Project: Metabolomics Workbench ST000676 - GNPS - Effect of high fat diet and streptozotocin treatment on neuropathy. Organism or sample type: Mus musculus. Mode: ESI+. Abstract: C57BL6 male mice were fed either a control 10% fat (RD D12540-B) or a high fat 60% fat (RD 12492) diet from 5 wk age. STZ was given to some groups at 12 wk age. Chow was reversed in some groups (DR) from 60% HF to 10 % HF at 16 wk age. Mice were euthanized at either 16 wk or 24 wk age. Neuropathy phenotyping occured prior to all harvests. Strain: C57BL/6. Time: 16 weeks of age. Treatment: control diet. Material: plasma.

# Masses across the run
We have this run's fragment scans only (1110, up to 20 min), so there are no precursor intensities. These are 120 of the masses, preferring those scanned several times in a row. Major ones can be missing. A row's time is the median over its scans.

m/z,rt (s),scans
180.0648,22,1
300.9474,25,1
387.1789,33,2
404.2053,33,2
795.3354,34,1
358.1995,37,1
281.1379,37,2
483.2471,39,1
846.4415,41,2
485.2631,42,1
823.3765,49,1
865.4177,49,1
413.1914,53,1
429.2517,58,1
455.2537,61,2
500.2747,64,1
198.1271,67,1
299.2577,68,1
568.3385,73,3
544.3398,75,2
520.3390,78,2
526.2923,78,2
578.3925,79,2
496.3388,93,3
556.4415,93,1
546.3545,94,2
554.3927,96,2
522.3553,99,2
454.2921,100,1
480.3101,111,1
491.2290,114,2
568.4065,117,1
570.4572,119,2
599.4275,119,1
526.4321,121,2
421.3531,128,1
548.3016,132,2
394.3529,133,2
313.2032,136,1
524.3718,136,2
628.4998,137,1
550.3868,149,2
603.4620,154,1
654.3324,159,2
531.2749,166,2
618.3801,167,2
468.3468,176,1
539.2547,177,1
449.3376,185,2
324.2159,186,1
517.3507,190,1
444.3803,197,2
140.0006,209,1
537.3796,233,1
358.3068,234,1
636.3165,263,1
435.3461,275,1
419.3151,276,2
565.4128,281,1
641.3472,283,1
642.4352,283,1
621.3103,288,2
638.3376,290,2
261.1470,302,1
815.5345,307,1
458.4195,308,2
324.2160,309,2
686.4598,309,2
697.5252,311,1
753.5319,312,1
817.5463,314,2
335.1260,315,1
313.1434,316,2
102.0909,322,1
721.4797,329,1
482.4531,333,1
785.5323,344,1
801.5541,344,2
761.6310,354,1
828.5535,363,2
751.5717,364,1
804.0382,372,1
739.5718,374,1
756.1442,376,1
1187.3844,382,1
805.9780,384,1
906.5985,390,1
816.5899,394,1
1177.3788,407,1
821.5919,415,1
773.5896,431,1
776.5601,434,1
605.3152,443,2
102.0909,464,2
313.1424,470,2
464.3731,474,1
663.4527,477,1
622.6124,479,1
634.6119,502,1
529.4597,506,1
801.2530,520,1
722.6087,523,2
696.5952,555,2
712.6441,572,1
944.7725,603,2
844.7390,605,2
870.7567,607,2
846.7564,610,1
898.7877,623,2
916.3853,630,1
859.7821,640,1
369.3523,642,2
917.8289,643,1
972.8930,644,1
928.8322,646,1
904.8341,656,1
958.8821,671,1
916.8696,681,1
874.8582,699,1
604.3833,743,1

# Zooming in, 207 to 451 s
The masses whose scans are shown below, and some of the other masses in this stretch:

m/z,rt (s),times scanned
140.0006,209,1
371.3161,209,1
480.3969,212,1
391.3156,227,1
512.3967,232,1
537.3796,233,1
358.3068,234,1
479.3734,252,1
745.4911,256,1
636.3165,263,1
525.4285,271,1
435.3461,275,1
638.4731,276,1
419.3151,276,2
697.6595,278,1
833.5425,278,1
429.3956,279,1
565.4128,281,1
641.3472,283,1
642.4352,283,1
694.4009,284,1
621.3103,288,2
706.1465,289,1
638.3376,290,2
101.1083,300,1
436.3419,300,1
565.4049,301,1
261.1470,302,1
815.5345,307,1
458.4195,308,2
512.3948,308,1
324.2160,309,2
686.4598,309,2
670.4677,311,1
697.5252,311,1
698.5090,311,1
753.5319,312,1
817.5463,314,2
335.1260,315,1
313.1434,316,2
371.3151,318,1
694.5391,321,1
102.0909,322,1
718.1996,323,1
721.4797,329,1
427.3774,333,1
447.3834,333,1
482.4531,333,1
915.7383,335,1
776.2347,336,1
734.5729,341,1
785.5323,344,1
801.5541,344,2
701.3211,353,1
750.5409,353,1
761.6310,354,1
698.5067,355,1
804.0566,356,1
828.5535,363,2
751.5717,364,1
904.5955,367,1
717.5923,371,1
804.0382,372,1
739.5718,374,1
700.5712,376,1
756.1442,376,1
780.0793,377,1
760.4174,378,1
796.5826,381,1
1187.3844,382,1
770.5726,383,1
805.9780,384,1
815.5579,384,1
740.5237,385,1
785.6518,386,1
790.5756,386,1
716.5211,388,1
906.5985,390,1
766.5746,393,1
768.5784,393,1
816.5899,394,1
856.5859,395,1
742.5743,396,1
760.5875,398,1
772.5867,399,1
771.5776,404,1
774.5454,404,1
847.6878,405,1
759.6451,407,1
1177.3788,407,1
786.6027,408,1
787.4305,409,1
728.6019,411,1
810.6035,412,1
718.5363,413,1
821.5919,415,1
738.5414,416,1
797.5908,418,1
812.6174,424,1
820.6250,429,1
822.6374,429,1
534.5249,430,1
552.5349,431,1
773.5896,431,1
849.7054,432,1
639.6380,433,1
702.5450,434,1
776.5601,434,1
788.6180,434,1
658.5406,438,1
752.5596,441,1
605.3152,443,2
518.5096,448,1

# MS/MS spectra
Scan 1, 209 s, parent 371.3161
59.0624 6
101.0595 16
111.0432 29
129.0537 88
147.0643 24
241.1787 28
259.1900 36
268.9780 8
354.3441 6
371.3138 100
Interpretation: Ion formula C22H43O4+; adduct and structure open. Estimated probability 1.00.
Peak assignments: m/z 101.0595 C5H9O2+ | m/z 111.0432 C6H7O2+ | m/z 129.0537 C6H9O3+ | m/z 147.0643 C6H11O4+ | m/z 241.1787 C14H25O3+ (C8H18O lost) | m/z 259.1900 C14H27O4+ (C8H16 lost) | m/z 371.3138 C22H43O4+ (precursor)

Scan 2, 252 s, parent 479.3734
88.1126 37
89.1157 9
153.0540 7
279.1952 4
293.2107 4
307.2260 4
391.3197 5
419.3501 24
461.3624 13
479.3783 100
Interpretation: Mass differences fit H2O to 461.3624, C2H4O2 to 419.3501. Small ions: 88.1126 C5H14N+.

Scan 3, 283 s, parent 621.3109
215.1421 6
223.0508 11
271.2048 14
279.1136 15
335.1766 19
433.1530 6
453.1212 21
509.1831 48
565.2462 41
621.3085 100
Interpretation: Ion C33H51O7P2+, likely [M+H]+ of C33H50O7P2; structure open. Estimated probability 0.95.
Peak assignments: m/z 215.1421 C15H19O+ | m/z 223.0508 C11H12O3P+ | m/z 271.2048 C19H27O+ | m/z 433.1530 C19H31O7P2+ (C14H20 lost) | m/z 453.1212 C21H27O7P2+ (C12H24 lost) | m/z 509.1831 C25H35O7P2+ (C8H16 lost) | m/z 565.2462 C29H43O7P2+ (C4H8 lost) | m/z 621.3085 C33H51O7P2+ (precursor)

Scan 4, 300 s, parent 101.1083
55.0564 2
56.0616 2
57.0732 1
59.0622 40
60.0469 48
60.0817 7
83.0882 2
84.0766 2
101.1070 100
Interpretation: Mass differences fit C3H6 to 59.0622. Small ions: 60.0817 C3H10N+.

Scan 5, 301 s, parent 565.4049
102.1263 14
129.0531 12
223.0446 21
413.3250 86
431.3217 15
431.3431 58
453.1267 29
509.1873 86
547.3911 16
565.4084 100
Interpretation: Mass differences fit H2O to 547.3911.

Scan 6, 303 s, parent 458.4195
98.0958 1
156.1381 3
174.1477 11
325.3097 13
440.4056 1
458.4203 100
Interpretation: Ion C27H56NO4+; neutral C27H55NO4, RDBE 1; structure open.
Peak assignments: m/z 98.0958 C6H12N+ | m/z 156.1381 C9H18NO+ | m/z 174.1477 C9H20NO2+ | m/z 325.3097 C21H41O2+ (C6H15NO2 lost) | m/z 458.4203 C27H56NO4+ (precursor)

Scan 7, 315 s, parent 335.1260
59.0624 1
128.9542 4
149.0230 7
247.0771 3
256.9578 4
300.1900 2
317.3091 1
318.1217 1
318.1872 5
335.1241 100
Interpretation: Ion formula C19H20NaO4+; adduct and structure open. This ion alone may not settle the call.

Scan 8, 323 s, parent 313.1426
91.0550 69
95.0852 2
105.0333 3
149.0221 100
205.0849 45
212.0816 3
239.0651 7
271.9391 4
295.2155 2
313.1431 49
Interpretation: [M+H]+ of C19H20O4; probably Benzyl butyl phthalate, CCCCOC(=O)c1ccccc1C(=O)OCc1ccccc1 or a near isomer. Estimated probability 0.81.
Candidates for C19H20O4 [M+H]+, with the chance of each: 0.45 Benzyl butyl phthalate, CCCCOC(=O)c1ccccc1C(=O)OCc1ccccc1 | 0.55 not listed
Peak assignments: m/z 91.0550 C7H7+ | m/z 149.0221 C8H5O3+ (C11H16O lost) | m/z 205.0849 C12H13O3+ (C7H8O lost) | m/z 313.1431 C19H21O4+ (precursor)

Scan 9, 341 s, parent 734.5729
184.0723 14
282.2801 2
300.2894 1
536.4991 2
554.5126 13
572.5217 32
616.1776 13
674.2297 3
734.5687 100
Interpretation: Mass differences fit C6H10O5 to 572.5217. Tentative formulas, best first: C47H76NO5+ 0.24.

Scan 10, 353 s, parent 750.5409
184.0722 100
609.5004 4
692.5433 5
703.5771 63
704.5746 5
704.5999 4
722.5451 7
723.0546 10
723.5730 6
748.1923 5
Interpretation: Tentative composition C43H77NO7P+. Estimated probability 0.73.
Peak assignments: m/z 184.0722 C5H15NO4P+ | m/z 722.5451 C42H77NO6P+ (CO lost)

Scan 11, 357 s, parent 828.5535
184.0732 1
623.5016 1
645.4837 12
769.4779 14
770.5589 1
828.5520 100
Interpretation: Ion C46H80NNaO8P+, likely [M+Na]+ of C46H80NO8P; structure open. Estimated probability 0.92.
Peak assignments: m/z 769.4779 C43H71NaO8P+ (C3H9N lost) | m/z 828.5520 C46H80NNaO8P+ (precursor)

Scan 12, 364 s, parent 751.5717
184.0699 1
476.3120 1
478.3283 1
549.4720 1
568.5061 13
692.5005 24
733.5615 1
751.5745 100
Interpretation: [M+Na]+ of SM 36:2;O2, C41H81N2O6P. Estimated probability 0.97.
Peak assignments: m/z 692.5005 C38H72NNaO6P+ (C3H9N lost) | m/z 733.5615 C41H79N2NaO5P+ (H2O lost) | m/z 751.5745 C41H81N2NaO6P+ (precursor)

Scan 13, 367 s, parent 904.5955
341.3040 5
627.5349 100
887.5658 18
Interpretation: Ion C47H87NO13P+, likely [M+NH4]+ of C47H83O13P; structure open. Estimated probability 0.99. Likely class: Glycerophospholipids.
Peak assignments: m/z 341.3040 C21H41O3+ | m/z 627.5349 C41H71O4+ | m/z 887.5658 C47H84O13P+ (NH3 lost)

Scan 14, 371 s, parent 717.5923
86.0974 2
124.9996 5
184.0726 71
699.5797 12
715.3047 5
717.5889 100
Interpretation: Fragments are those of a sphingomyelin. Mass fits SM 35:1;O2, C40H81N2O6P, as [M+H]+. Sum composition; the individual chains are not resolved.
Peak assignments: m/z 124.9996 C2H6O4P+ | m/z 184.0726 C5H15NO4P+ | m/z 699.5797 C40H80N2O5P+ (H2O lost) | m/z 717.5889 C40H82N2O6P+ (precursor)

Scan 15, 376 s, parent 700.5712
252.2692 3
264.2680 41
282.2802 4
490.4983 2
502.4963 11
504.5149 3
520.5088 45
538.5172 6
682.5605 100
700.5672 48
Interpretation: hexosylceramide; HexCer 18:1;O2/16:0; C40H77NO8; [M+H]+.
Peak assignments: m/z 264.2680 C18H34N+ | m/z 282.2802 C18H36NO+ | m/z 502.4963 C34H64NO+ (C6H14O7 lost) | m/z 520.5088 C34H66NO2+ (C6H12O6 lost) | m/z 538.5172 C34H68NO3+ (C6H10O5 lost) | m/z 682.5605 C40H76NO7+ (H2O lost) | m/z 700.5672 C40H78NO8+ (precursor)

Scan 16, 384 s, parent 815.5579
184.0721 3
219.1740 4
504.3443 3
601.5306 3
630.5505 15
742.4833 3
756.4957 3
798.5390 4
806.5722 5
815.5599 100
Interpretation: Tentative composition C46H81NaO8P+. This ion alone may not settle the call.

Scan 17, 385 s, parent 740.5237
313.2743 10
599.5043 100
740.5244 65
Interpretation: Ion formula C41H75NO8P+; adduct and structure open. Estimated probability 1.00.
Peak assignments: m/z 313.2743 C19H37O3+ | m/z 599.5043 C39H67O4+ (C2H8NO4P lost) | m/z 740.5244 C41H75NO8P+ (precursor)

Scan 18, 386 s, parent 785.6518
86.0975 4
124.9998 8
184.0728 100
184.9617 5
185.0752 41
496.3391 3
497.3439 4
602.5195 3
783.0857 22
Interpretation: SM 40:2;O2, C45H89N2O6P, [M+H]+; sphingomyelin by its class-specific fragments.
Peak assignments: m/z 124.9998 C2H6O4P+ | m/z 184.0728 C5H15NO4P+

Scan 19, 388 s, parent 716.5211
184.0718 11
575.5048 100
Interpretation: Ion formula C39H75NO8P+; adduct and structure open. Estimated probability 0.99. Likely class: Glycerophospholipids.
Peak assignments: m/z 184.0718 C5H15NO4P+ | m/z 575.5048 C37H67O4+ (C2H8NO4P lost)

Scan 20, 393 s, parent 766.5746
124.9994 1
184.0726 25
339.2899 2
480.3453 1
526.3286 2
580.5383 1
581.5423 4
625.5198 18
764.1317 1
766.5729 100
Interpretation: [M+H]+ of PC O-36:5, C44H80NO7P (rule-based lipid annotation).
Peak assignments: m/z 184.0726 C5H15NO4P+ | m/z 339.2899 C21H39O3+ | m/z 526.3286 C28H49NO6P+ | m/z 766.5729 C44H81NO7P+ (precursor)

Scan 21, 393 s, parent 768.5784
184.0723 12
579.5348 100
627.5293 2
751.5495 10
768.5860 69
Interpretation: PG 34:0, C40H79O10P, [M+NH4]+; phosphatidylglycerol (or its isomer BMP) by its class-specific fragments.
Peak assignments: m/z 579.5348 C37H71O4+ | m/z 751.5495 C40H80O10P+ (NH3 lost)

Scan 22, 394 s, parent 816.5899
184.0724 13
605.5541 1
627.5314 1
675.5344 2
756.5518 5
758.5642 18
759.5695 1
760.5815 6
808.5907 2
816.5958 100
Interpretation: ether phosphatidylcholine; PC O-40:8; C48H82NO7P; [M+H]+. Sum composition; the individual chains are not resolved.
Peak assignments: m/z 184.0724 C5H15NO4P+ | m/z 627.5314 C41H71O4+ (C7H12NO3P lost) | m/z 758.5642 C46H79O6P+• | m/z 816.5958 C48H83NO7P+ (precursor)

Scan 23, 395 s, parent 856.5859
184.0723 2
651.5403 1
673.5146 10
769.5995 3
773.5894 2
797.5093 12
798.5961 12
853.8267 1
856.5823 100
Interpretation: Ion C48H84NNaO8P+, likely [M+Na]+ of C48H84NO8P; structure open. Estimated probability 0.90.
Peak assignments: m/z 797.5093 C45H75NaO8P+ (C3H9N lost) | m/z 856.5823 C48H84NNaO8P+ (precursor)

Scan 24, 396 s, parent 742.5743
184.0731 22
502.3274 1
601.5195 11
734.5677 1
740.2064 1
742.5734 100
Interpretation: ether phosphatidylcholine; PC O-34:3; C42H80NO7P; [M+H]+.
Peak assignments: m/z 184.0731 C5H15NO4P+ | m/z 601.5195 C39H69O4+ | m/z 742.5734 C42H81NO7P+ (precursor)

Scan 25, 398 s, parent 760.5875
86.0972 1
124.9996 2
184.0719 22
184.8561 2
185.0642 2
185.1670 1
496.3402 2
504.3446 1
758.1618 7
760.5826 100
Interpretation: phosphatidylcholine; PC 34:1; C42H82NO8P; [M+H]+.
Peak assignments: m/z 86.0972 C5H12N+ | m/z 124.9996 C2H6O4P+ | m/z 184.0719 C5H15NO4P+ | m/z 496.3402 C24H51NO7P+ | m/z 504.3446 C26H51NO6P+ | m/z 760.5826 C42H83NO8P+ (precursor)

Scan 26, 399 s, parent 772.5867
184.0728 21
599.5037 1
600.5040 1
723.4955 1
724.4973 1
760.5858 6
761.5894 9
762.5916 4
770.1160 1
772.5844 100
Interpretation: Tentative composition C43H83NO8P+. Estimated probability 0.58.
Peak assignments: m/z 184.0728 C5H15NO4P+ | m/z 772.5844 C43H83NO8P+ (precursor)

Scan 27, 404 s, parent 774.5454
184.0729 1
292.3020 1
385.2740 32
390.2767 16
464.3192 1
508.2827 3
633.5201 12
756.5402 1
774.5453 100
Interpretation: Ion C45H77NO7P+, likely [M+H]+ of C45H76NO7P; structure open. Estimated probability 1.00.
Peak assignments: m/z 385.2740 C25H37O3+ | m/z 508.2827 C27H43NO6P+ | m/z 774.5453 C45H77NO7P+ (precursor)

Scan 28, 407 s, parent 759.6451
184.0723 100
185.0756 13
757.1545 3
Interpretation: [M+H]+ of SM 38:1;O2, C43H87N2O6P. Estimated probability 1.00.
Peak assignments: m/z 184.0723 C5H15NO4P+

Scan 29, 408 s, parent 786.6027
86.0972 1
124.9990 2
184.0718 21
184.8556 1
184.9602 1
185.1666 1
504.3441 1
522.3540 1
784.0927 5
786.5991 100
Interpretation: Fragments are those of a phosphatidylcholine. Mass fits PC 36:2, C44H84NO8P, as [M+H]+. Only the total of carbons and double bonds is known.
Peak assignments: m/z 86.0972 C5H12N+ | m/z 124.9990 C2H6O4P+ | m/z 184.0718 C5H15NO4P+ | m/z 522.3540 C26H53NO7P+ | m/z 786.5991 C44H85NO8P+ (precursor)

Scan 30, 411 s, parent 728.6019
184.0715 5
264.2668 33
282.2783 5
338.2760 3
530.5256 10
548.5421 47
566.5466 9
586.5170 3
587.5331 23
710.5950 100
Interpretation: Lipid: HexCer 18:1;O2/18:0 (C42H81NO8, [M+H]+). Double-bond positions are not determined.
Peak assignments: m/z 264.2668 C18H34N+ | m/z 282.2783 C18H36NO+ | m/z 530.5256 C36H68NO+ (C6H14O7 lost) | m/z 548.5421 C36H70NO2+ (C6H12O6 lost) | m/z 566.5466 C36H72NO3+ (C6H10O5 lost) | m/z 710.5950 C42H80NO7+ (H2O lost)

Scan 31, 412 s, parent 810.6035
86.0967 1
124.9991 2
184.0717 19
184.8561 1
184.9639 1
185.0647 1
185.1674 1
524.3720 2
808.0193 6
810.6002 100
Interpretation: Fragments are those of a phosphatidylcholine. Mass fits PC 38:4, C46H84NO8P, as [M+H]+.
Peak assignments: m/z 86.0967 C5H12N+ | m/z 124.9991 C2H6O4P+ | m/z 524.3720 C26H55NO7P+ | m/z 810.6002 C46H85NO8P+ (precursor)

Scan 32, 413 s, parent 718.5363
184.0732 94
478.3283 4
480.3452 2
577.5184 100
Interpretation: Ion formula C39H77NO8P+; adduct and structure open. Estimated probability 0.99. Likely class: Glycerophospholipids.
Peak assignments: m/z 184.0732 C5H15NO4P+ | m/z 577.5184 C37H69O4+ (C2H8NO4P lost)

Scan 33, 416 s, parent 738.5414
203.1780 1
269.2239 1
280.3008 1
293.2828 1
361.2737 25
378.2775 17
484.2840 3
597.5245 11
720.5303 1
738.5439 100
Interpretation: Ion C42H77NO7P+, likely [M+H]+ of C42H76NO7P; structure open. Estimated probability 0.99.
Peak assignments: m/z 203.1780 C15H23+ | m/z 280.3008 C19H38N+ | m/z 293.2828 C20H37O+ | m/z 361.2737 C23H37O3+ | m/z 484.2840 C25H43NO6P+ | m/z 597.5245 C40H69O3+ (C2H8NO4P lost) | m/z 738.5439 C42H77NO7P+ (precursor)

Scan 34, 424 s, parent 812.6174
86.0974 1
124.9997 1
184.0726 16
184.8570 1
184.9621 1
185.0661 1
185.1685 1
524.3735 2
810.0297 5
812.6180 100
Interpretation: Fragments are those of a phosphatidylcholine. Mass fits PC 38:3, C46H86NO8P, as [M+H]+. Only the total of carbons and double bonds is known.
Peak assignments: m/z 86.0974 C5H12N+ | m/z 124.9997 C2H6O4P+ | m/z 184.0726 C5H15NO4P+ | m/z 524.3735 C26H55NO7P+ | m/z 812.6180 C46H87NO8P+ (precursor)

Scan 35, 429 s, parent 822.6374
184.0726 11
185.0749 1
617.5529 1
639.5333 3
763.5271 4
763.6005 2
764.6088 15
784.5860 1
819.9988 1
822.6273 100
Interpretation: Lipid: PC O-40:5 (C48H88NO7P, [M+H]+).
Peak assignments: m/z 184.0726 C5H15NO4P+ | m/z 617.5529 C40H73O4+ | m/z 763.6005 C46H84O6P+ (C2H5NO lost) | m/z 764.6088 C46H85O6P+• | m/z 822.6273 C48H89NO7P+ (precursor)

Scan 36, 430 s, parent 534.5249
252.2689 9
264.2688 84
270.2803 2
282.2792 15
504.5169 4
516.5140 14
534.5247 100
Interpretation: Ion formula C35H68NO2+; adduct and structure open. Estimated probability 1.00. Likely class: Sphingolipids.
Peak assignments: m/z 252.2689 C17H34N+ | m/z 264.2688 C18H34N+ | m/z 282.2792 C18H36NO+ | m/z 516.5140 C35H66NO+ (H2O lost) | m/z 534.5247 C35H68NO2+ (precursor)

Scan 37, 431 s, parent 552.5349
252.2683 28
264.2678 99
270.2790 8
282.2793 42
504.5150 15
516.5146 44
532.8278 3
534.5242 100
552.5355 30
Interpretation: Level 3: Cer 18:1;O2/17:0 | C35H69NO3 | [M+H]+. Double-bond positions are not determined.
Peak assignments: m/z 252.2683 C17H34N+ | m/z 264.2678 C18H34N+ | m/z 270.2790 C17H36NO+ | m/z 282.2793 C18H36NO+ | m/z 504.5150 C34H66NO+ (CH4O2 lost) | m/z 516.5146 C35H66NO+ (2 H2O lost) | m/z 534.5242 C35H68NO2+ (H2O lost) | m/z 552.5355 C35H70NO3+ (precursor)

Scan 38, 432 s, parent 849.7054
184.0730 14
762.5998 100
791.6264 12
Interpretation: Ion formula C47H98N2O8P+; adduct and structure open. Estimated probability 0.96.
Peak assignments: m/z 184.0730 C5H15NO4P+ | m/z 762.5998 C42H85NO8P+ (C5H13N lost) | m/z 791.6264 C43H88N2O8P+ (C4H10 lost)

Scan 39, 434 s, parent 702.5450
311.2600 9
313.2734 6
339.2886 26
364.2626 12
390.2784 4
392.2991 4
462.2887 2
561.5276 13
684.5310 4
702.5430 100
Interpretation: Ion C39H77NO7P+, likely [M+H]+ of C39H76NO7P; structure open. Estimated probability 1.00. Likely class: Glycerophospholipids.
Peak assignments: m/z 311.2600 C22H33N+• | m/z 313.2734 C19H37O3+ | m/z 339.2886 C21H39O3+ | m/z 390.2784 C20H41NO4P+ | m/z 684.5310 C39H75NO6P+ (H2O lost) | m/z 702.5430 C39H77NO7P+ (precursor)

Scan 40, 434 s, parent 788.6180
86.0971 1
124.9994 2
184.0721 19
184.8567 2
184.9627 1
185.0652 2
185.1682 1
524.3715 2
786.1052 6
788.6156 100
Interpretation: Level 3: PC 36:1 | C44H86NO8P | [M+H]+. Only the total of carbons and double bonds is known.
Peak assignments: m/z 86.0971 C5H12N+ | m/z 124.9994 C2H6O4P+ | m/z 184.0721 C5H15NO4P+ | m/z 524.3715 C26H55NO7P+ | m/z 788.6156 C44H87NO8P+ (precursor)

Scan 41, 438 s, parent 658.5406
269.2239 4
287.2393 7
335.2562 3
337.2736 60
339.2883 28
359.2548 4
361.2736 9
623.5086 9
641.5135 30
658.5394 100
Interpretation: [M+NH4]+ of DG 38:6, C41H68O5 (rule-based lipid annotation).
Peak assignments: m/z 335.2562 C21H35O3+ | m/z 337.2736 C21H37O3+ | m/z 339.2883 C21H39O3+ | m/z 361.2736 C23H37O3+ | m/z 641.5135 C41H69O5+ (NH3 lost) | m/z 658.5394 C41H72NO5+ (precursor)

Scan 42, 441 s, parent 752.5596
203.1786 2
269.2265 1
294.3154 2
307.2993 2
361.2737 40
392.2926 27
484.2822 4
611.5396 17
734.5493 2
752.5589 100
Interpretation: [M+H]+ of PE O-38:5, C43H78NO7P. Estimated probability 0.99.
Peak assignments: m/z 294.3154 C20H40N+ | m/z 307.2993 C21H39O+ | m/z 361.2737 C23H37O3+ | m/z 484.2822 C25H43NO6P+ | m/z 611.5396 C41H71O3+ (C2H8NO4P lost) | m/z 734.5493 C43H77NO6P+ (H2O lost) | m/z 752.5589 C43H79NO7P+ (precursor)

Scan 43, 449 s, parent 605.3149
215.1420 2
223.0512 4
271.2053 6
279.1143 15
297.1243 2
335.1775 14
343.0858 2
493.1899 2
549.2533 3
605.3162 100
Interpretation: Level 3: C33H50O6P2 | [M+H]+ | Bis (2,4-di-tert-butylphenyl) pentaerythritol diphosphite or isomer | CC(C)(C)c1ccc(OP2OCC3(CO2)COP(Oc2ccc(C(C)(C)C)cc2C(C)(C)C)OC3)c(C(C)(C)C)c1.
Peak assignments: m/z 215.1420 C15H19O+ | m/z 223.0512 C11H12O3P+ | m/z 271.2053 C19H27O+ | m/z 279.1143 C15H20O3P+ | m/z 335.1775 C19H28O3P+ | m/z 605.3162 C33H51O6P2+ (precursor)

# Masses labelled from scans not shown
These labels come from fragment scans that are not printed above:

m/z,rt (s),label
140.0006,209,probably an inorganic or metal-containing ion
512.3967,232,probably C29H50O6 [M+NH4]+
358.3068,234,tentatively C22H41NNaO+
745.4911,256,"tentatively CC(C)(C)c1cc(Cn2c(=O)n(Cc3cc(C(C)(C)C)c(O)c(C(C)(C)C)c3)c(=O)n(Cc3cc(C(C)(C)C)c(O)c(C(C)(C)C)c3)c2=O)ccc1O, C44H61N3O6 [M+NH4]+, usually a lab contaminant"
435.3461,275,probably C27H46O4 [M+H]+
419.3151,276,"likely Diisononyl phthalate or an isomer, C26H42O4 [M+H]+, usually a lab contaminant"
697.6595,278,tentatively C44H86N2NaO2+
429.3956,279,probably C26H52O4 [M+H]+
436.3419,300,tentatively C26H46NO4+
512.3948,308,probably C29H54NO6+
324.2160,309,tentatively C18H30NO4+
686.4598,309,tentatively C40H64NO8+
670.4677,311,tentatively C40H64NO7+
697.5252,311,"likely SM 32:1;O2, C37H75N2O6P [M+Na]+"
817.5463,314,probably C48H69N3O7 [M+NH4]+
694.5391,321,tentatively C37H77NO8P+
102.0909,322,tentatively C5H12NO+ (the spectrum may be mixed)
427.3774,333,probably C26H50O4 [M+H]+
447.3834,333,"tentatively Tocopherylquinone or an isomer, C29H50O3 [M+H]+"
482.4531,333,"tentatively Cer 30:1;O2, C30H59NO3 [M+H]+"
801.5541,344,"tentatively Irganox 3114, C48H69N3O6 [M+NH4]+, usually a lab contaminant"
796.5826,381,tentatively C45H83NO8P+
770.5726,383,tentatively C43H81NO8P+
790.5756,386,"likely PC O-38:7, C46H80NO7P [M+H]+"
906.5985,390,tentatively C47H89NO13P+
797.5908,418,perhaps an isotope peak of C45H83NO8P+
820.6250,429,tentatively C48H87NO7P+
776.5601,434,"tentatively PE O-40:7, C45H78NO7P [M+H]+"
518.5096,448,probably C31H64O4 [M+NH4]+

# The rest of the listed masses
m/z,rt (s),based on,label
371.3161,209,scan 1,C22H43O4+
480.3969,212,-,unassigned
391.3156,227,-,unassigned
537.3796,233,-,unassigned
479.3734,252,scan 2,unassigned
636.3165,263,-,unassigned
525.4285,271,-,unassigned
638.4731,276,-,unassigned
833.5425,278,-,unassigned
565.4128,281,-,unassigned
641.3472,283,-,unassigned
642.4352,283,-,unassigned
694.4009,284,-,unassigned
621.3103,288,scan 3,probably C33H50O7P2 [M+H]+
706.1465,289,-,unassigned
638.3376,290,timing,probably [M+NH4]+ of the molecule that gives 621.3103 (C33H50O7P2)
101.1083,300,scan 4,unassigned
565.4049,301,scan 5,unassigned
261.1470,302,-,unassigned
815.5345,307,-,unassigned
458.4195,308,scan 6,C27H56NO4+
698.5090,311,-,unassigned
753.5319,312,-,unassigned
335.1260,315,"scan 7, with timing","probably [M+Na]+ of the molecule that gives 313.1434 (likely Benzyl butyl phthalate or an isomer), usually a lab contaminant"
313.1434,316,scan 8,"likely Benzyl butyl phthalate or an isomer, C19H20O4 [M+H]+, usually a lab contaminant"
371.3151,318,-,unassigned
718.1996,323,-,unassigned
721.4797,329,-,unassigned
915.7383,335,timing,probably [2M+Na]+ of the molecule that gives 447.3834 (tentatively Tocopherylquinone or an isomer)
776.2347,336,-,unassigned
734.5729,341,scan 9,unassigned
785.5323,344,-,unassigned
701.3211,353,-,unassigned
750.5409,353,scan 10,tentatively C43H77NO7P+
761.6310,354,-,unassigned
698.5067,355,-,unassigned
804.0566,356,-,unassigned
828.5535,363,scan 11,probably C46H80NO8P [M+Na]+
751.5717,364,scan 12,"SM 36:2;O2, C41H81N2O6P [M+Na]+"
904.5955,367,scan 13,probably C47H83O13P [M+NH4]+
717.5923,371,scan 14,"SM 35:1;O2, C40H81N2O6P [M+H]+"
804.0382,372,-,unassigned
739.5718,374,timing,probably [M+Na]+ of the molecule that gives 717.5923 (SM 35:1;O2)
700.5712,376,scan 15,"HexCer 18:1;O2/16:0, C40H77NO8 [M+H]+"
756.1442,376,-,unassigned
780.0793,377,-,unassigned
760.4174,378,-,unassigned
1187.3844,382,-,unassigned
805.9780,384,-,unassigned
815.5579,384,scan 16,tentatively C46H81NaO8P+
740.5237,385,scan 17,C41H75NO8P+
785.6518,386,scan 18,"SM 40:2;O2, C45H89N2O6P [M+H]+"
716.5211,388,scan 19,C39H75NO8P+
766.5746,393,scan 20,"PC O-36:5, C44H80NO7P [M+H]+"
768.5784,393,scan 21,"PG 34:0 or its isomer BMP, C40H79O10P [M+NH4]+"
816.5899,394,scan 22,"PC O-40:8, C48H82NO7P [M+H]+"
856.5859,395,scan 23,probably C48H84NO8P [M+Na]+
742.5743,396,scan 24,"PC O-34:3, C42H80NO7P [M+H]+"
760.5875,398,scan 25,"PC 34:1, C42H82NO8P [M+H]+"
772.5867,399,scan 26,tentatively C43H83NO8P+
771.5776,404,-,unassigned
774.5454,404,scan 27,probably C45H76NO7P [M+H]+
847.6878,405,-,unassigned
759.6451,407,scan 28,"SM 38:1;O2, C43H87N2O6P [M+H]+"
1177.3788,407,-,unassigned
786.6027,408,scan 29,"PC 36:2, C44H84NO8P [M+H]+"
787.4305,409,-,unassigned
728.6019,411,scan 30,"HexCer 18:1;O2/18:0, C42H81NO8 [M+H]+"
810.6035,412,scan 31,"PC 38:4, C46H84NO8P [M+H]+"
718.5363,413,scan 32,C39H77NO8P+
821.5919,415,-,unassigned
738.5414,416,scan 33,probably C42H76NO7P [M+H]+
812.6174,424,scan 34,"PC 38:3, C46H86NO8P [M+H]+"
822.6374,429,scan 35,"PC O-40:5, C48H88NO7P [M+H]+"
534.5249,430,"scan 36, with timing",probably [M+H-H2O]+ of the molecule that gives 552.5349 (Cer 18:1;O2/17:0)
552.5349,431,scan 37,"Cer 18:1;O2/17:0, C35H69NO3 [M+H]+"
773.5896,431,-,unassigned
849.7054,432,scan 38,C47H98N2O8P+
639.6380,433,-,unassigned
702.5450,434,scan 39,probably C39H76NO7P [M+H]+
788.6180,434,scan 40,"PC 36:1, C44H86NO8P [M+H]+"
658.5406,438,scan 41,"DG 38:6, C41H68O5 [M+NH4]+"
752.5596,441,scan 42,"PE O-38:5, C43H78NO7P [M+H]+"
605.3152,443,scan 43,"tentatively Bis (2,4-di-tert-butylphenyl) pentaerythritol diphosphite or an isomer, C33H50O6P2 [M+H]+, usually a lab contaminant"

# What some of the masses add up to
- At 288 s, 2 masses probably come from one molecule, C33H50O7P2: 621.3103 [M+H]+ and 638.3376 [M+NH4]+.
- At 316 s, 2 masses probably come from one molecule, likely Benzyl butyl phthalate or an isomer (C19H20O4), usually a lab contaminant: 313.1434 [M+H]+ and 335.1260 [M+Na]+.
- At 333 s, 2 masses probably come from one molecule, tentatively Tocopherylquinone or an isomer (C29H50O3): 447.3834 [M+H]+ and 915.7383 [2M+Na]+.
- At 371 s, 2 masses probably come from one molecule, SM 35:1;O2 (C40H81N2O6P): 717.5923 [M+H]+ and 739.5718 [M+Na]+.
- At 431 s, 2 masses probably come from one molecule, Cer 18:1;O2/17:0 (C35H69NO3): 552.5349 [M+H]+ and 534.5249 [M+H-H2O]+.